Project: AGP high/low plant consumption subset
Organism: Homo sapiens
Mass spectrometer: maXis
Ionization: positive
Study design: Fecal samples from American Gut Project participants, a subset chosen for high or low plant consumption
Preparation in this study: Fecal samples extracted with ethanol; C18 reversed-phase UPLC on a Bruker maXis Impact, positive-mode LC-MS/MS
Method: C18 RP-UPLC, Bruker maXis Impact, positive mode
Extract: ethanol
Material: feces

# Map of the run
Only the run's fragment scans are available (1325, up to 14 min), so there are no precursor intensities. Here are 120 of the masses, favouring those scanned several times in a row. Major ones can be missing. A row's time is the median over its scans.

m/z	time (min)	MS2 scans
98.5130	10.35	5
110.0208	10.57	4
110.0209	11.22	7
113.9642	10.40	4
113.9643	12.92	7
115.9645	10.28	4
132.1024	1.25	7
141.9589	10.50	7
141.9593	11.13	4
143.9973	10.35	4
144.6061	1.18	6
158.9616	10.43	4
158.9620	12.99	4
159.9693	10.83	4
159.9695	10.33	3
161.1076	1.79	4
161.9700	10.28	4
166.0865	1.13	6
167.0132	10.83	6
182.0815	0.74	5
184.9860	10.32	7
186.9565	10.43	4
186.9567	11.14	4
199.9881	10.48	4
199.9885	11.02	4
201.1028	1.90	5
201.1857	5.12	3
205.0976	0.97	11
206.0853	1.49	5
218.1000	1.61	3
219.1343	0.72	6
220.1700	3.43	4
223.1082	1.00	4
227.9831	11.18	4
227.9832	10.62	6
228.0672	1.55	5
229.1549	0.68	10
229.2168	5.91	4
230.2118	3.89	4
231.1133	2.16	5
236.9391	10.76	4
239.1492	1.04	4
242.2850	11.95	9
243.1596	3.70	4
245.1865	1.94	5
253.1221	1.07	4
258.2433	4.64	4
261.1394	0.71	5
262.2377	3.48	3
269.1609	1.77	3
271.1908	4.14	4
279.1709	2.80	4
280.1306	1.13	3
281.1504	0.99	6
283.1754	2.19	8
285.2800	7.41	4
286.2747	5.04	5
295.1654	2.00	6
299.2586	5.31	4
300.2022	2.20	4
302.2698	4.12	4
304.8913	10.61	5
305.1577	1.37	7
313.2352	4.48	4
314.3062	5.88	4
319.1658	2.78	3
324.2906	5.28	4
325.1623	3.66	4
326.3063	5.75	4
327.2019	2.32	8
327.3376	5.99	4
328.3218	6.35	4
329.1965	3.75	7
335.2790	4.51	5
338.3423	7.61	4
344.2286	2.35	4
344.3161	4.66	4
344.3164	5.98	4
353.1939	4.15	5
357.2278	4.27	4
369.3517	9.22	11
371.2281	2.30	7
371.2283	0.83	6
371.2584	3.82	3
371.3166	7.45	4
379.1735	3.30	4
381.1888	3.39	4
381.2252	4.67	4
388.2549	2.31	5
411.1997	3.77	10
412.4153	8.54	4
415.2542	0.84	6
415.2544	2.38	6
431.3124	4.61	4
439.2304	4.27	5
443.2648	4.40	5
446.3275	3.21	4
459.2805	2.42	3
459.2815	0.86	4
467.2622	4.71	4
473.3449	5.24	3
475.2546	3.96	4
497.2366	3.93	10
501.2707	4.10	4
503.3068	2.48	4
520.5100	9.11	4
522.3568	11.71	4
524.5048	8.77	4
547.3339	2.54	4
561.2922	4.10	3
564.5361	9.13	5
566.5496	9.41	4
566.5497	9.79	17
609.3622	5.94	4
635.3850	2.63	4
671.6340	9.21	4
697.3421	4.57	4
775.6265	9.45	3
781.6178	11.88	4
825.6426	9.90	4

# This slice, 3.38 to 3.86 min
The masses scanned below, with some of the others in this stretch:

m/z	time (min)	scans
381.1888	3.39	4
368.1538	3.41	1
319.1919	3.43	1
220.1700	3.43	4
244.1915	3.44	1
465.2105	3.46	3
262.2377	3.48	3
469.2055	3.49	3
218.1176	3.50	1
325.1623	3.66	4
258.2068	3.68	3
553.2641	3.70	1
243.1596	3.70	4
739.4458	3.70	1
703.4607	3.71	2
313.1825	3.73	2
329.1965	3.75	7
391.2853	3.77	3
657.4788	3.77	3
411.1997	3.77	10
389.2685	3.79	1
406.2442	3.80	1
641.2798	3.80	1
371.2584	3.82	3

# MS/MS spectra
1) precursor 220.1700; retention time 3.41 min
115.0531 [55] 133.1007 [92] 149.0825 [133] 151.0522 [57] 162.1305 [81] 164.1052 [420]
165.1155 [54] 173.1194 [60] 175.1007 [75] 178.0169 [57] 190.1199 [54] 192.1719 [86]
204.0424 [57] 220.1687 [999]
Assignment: Tentative composition C14H22NO+.

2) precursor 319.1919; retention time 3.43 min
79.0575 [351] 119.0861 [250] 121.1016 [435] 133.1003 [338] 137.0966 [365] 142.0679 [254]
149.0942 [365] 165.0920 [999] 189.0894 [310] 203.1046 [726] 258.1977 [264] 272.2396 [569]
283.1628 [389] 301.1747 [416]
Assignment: Ion formula C19H27O4+; adduct and structure open. This scan alone may not settle the call. Some main peaks are unassigned, so the spectrum may be mixed.

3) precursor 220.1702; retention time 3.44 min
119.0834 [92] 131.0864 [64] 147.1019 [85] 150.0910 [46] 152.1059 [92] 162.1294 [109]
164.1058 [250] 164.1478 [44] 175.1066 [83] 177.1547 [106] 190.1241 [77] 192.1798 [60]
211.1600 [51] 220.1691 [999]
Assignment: Likely formula C14H21NO ([M+H]+, ion C14H22NO+).

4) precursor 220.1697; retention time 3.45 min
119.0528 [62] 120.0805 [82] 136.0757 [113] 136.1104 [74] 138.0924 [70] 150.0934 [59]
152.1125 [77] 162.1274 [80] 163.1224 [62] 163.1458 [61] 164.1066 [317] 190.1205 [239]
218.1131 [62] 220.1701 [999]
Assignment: Likely formula C14H21NO ([M+H]+, ion C14H22NO+).

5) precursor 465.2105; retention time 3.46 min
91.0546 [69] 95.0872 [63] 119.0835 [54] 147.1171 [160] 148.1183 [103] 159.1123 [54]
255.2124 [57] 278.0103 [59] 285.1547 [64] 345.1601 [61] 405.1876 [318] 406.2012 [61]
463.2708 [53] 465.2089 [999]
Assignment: Tentative composition C22H34NaO9+. Confidence 0.80.
Assigned peaks:
91.0546: C7H7+
147.1171: C11H15+
255.2124: C19H27+
285.1547: C11H25O8+
405.1876: C20H30NaO7+ (loss of C2H4O2)
406.2012: C22H30O7+•
465.2089: C22H34NaO9+ precursor

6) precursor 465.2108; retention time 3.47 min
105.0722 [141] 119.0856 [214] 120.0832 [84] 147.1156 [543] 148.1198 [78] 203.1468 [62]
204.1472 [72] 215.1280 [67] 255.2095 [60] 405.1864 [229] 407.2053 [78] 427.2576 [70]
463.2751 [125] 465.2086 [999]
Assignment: Tentative composition C22H34NaO9+. This scan alone may not settle the call. Confidence 0.78.
Assigned peaks:
119.0856: C9H11+
215.1280: C11H19O4+
407.2053: C20H32NaO7+ (loss of C2H2O2)
465.2086: C22H34NaO9+ precursor

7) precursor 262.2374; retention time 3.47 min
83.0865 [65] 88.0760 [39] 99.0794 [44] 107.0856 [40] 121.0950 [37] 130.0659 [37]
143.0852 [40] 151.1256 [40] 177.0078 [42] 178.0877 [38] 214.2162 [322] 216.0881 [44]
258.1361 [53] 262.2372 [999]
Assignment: Tentative composition C14H32NO3+.

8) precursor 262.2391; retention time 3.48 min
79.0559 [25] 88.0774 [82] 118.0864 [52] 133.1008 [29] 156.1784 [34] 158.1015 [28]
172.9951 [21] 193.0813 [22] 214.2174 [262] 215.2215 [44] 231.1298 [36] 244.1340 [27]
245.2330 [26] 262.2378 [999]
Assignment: Likely formula C14H31NO3 ([M+H]+, ion C14H32NO3+). This scan alone may not settle the call. Confidence 0.79.
Assigned peaks:
118.0864: C5H12NO2+
133.1008: C10H13+
214.2174: C13H28NO+ (loss of CH4O2)
262.2378: C14H32NO3+ precursor

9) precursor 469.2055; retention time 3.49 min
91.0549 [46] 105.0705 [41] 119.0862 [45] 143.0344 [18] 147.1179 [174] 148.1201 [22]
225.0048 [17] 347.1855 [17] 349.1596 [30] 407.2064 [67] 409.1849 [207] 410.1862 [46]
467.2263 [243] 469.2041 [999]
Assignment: Precursor loses C2H4O2 to 409.1849. Low-mass fragments fit 119.0862 C9H11+, 105.0705 C8H9+, 91.0549 C7H7+.

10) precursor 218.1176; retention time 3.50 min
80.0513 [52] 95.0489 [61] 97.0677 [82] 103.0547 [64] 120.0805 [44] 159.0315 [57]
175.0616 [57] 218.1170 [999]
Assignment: Tentative composition C13H16NO2+.

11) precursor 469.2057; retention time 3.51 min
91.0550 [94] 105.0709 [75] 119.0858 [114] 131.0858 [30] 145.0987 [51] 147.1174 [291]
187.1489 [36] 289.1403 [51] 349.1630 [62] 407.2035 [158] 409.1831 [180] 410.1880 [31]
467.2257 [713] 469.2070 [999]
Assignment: Low-mass fragments fit 147.1174 C11H15+, 119.0858 C9H11+, 91.0550 C7H7+.

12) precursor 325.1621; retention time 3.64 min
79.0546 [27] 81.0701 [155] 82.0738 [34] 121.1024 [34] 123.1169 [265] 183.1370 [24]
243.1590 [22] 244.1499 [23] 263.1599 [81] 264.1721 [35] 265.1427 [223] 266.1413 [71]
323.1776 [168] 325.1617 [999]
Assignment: Tentative composition C15H26NaO6+. This scan alone may not settle the call. Confidence 0.69.
Assigned peaks:
79.0546: C6H7+
81.0701: C6H9+
121.1024: C9H13+
123.1169: C9H15+
243.1590: C13H23O4+ (loss of C2H3NaO2)
265.1427: C13H22NaO4+ (loss of C2H4O2)
325.1617: C15H26NaO6+ precursor

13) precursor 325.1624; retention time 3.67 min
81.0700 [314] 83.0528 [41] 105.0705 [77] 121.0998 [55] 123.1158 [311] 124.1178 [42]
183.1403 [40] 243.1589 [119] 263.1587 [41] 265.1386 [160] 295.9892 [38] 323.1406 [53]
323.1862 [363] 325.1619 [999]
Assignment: Tentative composition C15H26NaO6+. This scan alone may not settle the call.

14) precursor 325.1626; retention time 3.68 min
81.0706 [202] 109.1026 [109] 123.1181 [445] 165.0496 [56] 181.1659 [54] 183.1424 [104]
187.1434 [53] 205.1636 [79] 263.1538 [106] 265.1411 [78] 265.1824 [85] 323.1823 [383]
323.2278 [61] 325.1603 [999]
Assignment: Precursor loses C2H4O2 to 265.1411. Low-mass fragments fit 81.0706 C6H9+.

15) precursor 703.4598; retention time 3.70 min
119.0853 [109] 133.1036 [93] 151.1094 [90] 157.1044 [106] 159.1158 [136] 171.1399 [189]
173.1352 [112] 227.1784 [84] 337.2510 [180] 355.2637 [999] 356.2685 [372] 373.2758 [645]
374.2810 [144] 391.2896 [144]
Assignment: Low-mass fragments fit 119.0853 C9H11+.

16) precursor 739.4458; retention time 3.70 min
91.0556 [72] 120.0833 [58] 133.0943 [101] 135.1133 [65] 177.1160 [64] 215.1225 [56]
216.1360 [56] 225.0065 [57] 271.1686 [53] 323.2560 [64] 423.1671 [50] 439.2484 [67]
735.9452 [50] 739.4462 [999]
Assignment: Tentative composition C34H68NaO15+. Another ion of the same compound would help confirm this.

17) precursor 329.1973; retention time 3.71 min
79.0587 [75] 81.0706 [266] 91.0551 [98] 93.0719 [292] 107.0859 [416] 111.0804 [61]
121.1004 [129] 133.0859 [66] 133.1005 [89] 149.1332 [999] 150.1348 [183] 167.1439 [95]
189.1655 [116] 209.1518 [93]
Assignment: Likely formula C17H28O6 ([M+H]+, ion C17H29O6+). This scan alone may not settle the call. Confidence 0.85.
Assigned peaks:
81.0706: C6H9+
91.0551: C7H7+
107.0859: C8H11+
111.0804: C7H11O+
133.0859: C6H13O3+
133.1005: C10H13+
149.1332: C11H17+
167.1439: C11H19O+

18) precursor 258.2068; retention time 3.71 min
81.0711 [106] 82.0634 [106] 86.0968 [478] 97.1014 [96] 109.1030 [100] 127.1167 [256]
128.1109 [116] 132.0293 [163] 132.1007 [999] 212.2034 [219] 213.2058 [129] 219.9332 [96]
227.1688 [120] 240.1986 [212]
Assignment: Ion formula C14H28NO3+; adduct and structure open. This scan alone may not settle the call.

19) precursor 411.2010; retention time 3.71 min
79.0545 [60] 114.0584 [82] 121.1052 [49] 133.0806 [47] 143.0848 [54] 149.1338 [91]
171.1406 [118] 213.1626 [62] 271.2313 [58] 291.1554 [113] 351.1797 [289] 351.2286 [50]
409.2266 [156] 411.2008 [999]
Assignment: Ion formula C19H32NaO8+; adduct and structure open. This scan alone may not settle the call.

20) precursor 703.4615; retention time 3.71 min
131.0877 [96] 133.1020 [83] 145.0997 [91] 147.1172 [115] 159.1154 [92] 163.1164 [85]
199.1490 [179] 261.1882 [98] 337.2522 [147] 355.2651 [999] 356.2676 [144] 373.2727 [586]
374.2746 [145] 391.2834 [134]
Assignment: Low-mass fragments fit 147.1172 C11H15+, 133.1020 C10H13+.

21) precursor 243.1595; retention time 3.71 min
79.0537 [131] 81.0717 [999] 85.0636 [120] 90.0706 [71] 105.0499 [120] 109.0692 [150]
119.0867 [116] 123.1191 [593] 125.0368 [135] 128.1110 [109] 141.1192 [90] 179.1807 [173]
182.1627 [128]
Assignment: Tentative composition C13H23O4+. Some main peaks are unassigned, so the spectrum may be mixed.

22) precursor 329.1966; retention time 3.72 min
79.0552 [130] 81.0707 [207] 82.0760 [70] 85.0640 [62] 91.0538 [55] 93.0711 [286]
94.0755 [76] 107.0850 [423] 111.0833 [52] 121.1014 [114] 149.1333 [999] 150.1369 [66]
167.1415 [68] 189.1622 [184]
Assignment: Likely formula C17H28O6 ([M+H]+, ion C17H29O6+). This scan alone may not settle the call. Confidence 0.88.
Assigned peaks:
79.0552: C6H7+
81.0707: C6H9+
85.0640: C5H9O+
91.0538: C7H7+
107.0850: C8H11+
121.1014: C9H13+
149.1333: C11H17+

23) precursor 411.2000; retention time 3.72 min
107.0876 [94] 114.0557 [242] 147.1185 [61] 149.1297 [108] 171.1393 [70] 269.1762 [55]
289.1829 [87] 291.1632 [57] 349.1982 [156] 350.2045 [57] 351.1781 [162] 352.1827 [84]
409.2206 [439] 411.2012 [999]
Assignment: Ion formula C19H32NaO8+; adduct and structure open. This scan alone may not settle the call.

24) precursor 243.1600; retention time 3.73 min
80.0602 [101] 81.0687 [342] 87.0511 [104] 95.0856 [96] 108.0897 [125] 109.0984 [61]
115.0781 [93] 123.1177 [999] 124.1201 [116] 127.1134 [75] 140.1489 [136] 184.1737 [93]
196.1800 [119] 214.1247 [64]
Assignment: Tentative composition C13H23O4+. This scan alone may not settle the call.

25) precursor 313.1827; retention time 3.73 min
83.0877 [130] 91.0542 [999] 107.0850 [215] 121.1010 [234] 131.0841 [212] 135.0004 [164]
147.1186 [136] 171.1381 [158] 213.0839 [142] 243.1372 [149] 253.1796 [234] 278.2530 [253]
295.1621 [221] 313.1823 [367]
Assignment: Low-mass fragments fit 121.1010 C9H13+, 91.0542 C7H7+.

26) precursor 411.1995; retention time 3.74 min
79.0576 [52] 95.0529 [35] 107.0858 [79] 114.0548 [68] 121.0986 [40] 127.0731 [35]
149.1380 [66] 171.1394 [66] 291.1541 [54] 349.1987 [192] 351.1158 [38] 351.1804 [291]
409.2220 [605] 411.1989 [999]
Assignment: Ion formula C19H32NaO8+; adduct and structure open. This scan alone may not settle the call.

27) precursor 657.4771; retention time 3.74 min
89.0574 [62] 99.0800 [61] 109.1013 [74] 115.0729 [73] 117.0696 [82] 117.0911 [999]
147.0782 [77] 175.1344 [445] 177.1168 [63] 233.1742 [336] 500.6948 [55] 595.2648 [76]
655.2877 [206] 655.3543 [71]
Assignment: [M+H]+ of C33H68O12, probably PPG (11), CC(O)COC(C)COC(C)COC(C)COC(C)COC(C)COC(C)COC(C)COC(C)COC(C)COC(C)CO. Confidence 0.82.
Assigned peaks:
99.0800: C6H11O+
109.1013: C8H13+
117.0696: C9H9+
117.0911: C6H13O2+
233.1742: C12H25O4+
Candidates for C33H68O12 [M+H]+, with the chance of each:
PPG (11), CC(O)COC(C)COC(C)COC(C)COC(C)COC(C)COC(C)COC(C)COC(C)COC(C)COC(C)CO: 0.82
none of these: 0.18

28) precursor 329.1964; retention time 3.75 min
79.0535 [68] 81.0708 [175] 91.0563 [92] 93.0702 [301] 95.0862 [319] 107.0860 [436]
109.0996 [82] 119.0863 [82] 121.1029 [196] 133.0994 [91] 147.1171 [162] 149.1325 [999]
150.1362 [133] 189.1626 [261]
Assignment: Likely formula C17H28O6 ([M+H]+, ion C17H29O6+). This scan alone may not settle the call. Confidence 0.84.
Assigned peaks:
79.0535: C6H7+
81.0708: C6H9+
93.0702: C7H9+
95.0862: C7H11+
107.0860: C8H11+
119.0863: C9H11+
147.1171: C11H15+
149.1325: C11H17+

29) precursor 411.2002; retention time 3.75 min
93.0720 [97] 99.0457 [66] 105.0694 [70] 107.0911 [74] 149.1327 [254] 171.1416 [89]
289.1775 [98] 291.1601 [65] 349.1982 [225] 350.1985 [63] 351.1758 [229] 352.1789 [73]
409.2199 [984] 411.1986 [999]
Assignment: Ion formula C19H32NaO8+; adduct and structure open. This scan alone may not settle the call.

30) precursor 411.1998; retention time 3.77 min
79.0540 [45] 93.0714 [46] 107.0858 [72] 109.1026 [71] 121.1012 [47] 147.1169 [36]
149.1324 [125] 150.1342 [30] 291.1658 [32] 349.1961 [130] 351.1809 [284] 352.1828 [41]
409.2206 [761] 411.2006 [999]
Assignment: Likely formula C19H32O8 ([M+Na]+, ion C19H32NaO8+).

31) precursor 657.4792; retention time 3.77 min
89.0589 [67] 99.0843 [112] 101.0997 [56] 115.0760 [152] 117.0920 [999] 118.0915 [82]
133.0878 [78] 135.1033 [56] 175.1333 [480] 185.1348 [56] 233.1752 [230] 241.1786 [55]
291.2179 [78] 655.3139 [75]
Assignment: [M+H]+ of C33H68O12, probably PPG (11), CC(O)COC(C)COC(C)COC(C)COC(C)COC(C)COC(C)COC(C)COC(C)COC(C)COC(C)CO. Confidence 0.85. Class: Organooxygen compounds.
Assigned peaks:
89.0589: C4H9O2+ (piece *COC(C)CO)
115.0760: C6H11O2+
117.0920: C6H13O2+
175.1333: C9H19O3+
233.1752: C12H25O4+
291.2179: C15H31O5+
Candidates for C33H68O12 [M+H]+, with the chance of each:
PPG (11), CC(O)COC(C)COC(C)COC(C)COC(C)COC(C)COC(C)COC(C)COC(C)COC(C)COC(C)CO: 0.85
none of these: 0.15

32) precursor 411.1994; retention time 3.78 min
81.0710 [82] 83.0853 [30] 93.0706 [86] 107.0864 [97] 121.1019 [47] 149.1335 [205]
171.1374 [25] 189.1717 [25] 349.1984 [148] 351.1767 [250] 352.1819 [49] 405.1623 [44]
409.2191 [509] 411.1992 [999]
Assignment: Likely formula C19H32O8 ([M+Na]+, ion C19H32NaO8+).

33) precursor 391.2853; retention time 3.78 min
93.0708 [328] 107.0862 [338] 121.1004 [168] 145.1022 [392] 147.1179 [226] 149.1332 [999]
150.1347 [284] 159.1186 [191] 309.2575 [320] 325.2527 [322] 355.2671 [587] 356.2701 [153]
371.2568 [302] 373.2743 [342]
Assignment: Likely formula C24H38O4 ([M+H]+, ion C24H39O4+). This scan alone may not settle the call. Confidence 0.71.
Assigned peaks:
93.0708: C7H9+
107.0862: C8H11+
145.1022: C11H13+
147.1179: C11H15+
149.1332: C11H17+
309.2575: C23H33+
325.2527: C23H33O+
373.2743: C24H37O3+ (loss of H2O)
Candidates for C24H38O4 [M+H]+, with the chance of each:
Apocholic acid, CC(CCC(=O)O)C1CCC2=C3CCC4CC(O)CCC4(C)C3CC(O)C21C: 0.28
3beta-Hydroxy-11-oxo-5beta-cholan-24-oic Acid, CC(CCC(=O)O)C1CCC2C3CCC4CC(O)CCC4(C)C3C(=O)CC12C: 0.05
CC(CCC(=O)O)C1CCC2C3CCC4CCCCC4(C)C3C(=O)C(O)C12C: 0.04
CC(CC(O)C(=O)O)C1CCC2C3CCC4CCCCC4(C)C3CC(=O)C12C: 0.03
7beta-Hydroxy-12-oxo-5beta-cholan-24-oic Acid, CC(CCC(=O)O)C1CCC2C3C(O)CC4CCCCC4(C)C3CC(=O)C12C: 0.03
none of these: 0.57

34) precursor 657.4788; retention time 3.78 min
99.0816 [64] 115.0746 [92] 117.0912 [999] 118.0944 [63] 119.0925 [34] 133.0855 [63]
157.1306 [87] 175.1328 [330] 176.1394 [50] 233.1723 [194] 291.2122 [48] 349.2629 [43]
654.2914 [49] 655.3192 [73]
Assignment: [M+H]+ of C33H68O12, probably PPG (11), CC(O)COC(C)COC(C)COC(C)COC(C)COC(C)COC(C)COC(C)COC(C)COC(C)COC(C)CO. This scan alone may not settle the call. Confidence 0.79.
Assigned peaks:
99.0816: C6H11O+
117.0912: C6H13O2+
133.0855: C6H13O3+
175.1328: C9H19O3+
291.2122: C22H27+
Candidates for C33H68O12 [M+H]+, with the chance of each:
PPG (11), CC(O)COC(C)COC(C)COC(C)COC(C)COC(C)COC(C)COC(C)COC(C)COC(C)COC(C)CO: 0.79
none of these: 0.21

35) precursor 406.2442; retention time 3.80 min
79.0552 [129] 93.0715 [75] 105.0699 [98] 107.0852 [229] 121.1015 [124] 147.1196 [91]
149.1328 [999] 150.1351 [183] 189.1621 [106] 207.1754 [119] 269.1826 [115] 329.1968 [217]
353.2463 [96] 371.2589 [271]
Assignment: Comes out with scan 30, and the two masses fit one molecule, C19H32O8, as [M+Na]+ there and [M+NH4]+ here. That would make the ion C19H36NO8+.
Assigned peaks:
79.0552: C6H7+
105.0699: C8H9+
107.0852: C8H11+
121.1015: C9H13+
149.1328: C11H17+
207.1754: C14H23O+
329.1968: C17H29O6+ (loss of C2H7NO2)
Candidates for C19H32O8 [M+NH4]+, with the chance of each:
CC(=O)C=CC1C(C)C(OC2OC(CO)C(O)C(O)C2O)C(O)CC1(C)C: 0.10
Rehmaionoside C, CC(=O)C=CC1(O)C(C)(C)CCCC1(C)OC1OC(CO)C(O)C(O)C1O: 0.04
none of these: 0.86

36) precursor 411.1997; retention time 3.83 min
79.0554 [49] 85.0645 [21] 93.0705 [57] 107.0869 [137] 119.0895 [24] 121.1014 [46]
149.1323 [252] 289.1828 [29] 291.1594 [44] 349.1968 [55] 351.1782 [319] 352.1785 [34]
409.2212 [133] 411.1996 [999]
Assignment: Likely formula C19H32O8 ([M+Na]+, ion C19H32NaO8+). Confidence 0.96.
Assigned peaks:
85.0645: C5H9O+
93.0705: C7H9+
121.1014: C9H13+
149.1323: C11H17+
291.1594: C17H23O4+
351.1782: C17H28NaO6+ (loss of C2H4O2)
411.1996: C19H32NaO8+ precursor

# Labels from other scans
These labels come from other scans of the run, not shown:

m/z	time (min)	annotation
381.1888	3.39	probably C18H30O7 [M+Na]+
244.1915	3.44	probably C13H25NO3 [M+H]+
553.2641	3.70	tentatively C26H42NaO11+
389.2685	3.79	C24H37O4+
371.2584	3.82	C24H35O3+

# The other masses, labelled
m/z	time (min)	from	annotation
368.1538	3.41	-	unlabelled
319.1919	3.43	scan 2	probably C19H27O4+ (the spectrum may be mixed)
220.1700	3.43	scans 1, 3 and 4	probably C14H21NO [M+H]+
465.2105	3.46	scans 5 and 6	tentatively C22H34NaO9+
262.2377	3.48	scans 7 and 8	probably C14H31NO3 [M+H]+
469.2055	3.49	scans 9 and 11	unlabelled
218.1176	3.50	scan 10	tentatively C13H16NO2+
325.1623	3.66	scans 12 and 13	tentatively C15H26NaO6+
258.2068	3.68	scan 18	probably C14H28NO3+
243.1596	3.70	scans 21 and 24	tentatively C13H23O4+ (the spectrum may be mixed)
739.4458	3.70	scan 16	tentatively C34H68NaO15+
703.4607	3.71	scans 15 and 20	unlabelled
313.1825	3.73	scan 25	unlabelled
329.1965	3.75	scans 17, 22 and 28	probably C17H28O6 [M+H]+
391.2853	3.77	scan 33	probably C24H38O4 [M+H]+
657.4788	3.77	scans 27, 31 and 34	likely PPG (11), C33H68O12 [M+H]+, usually a lab contaminant
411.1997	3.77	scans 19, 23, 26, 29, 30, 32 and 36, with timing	probably [M+Na]+ of the molecule that gives 406.2442 (C19H32O8)
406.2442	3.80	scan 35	probably C19H32O8 [M+NH4]+
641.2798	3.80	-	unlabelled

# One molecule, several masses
- At 3.80 min, 2 masses probably come from one molecule, C19H32O8: 406.2442 [M+NH4]+ and 411.1997 [M+Na]+.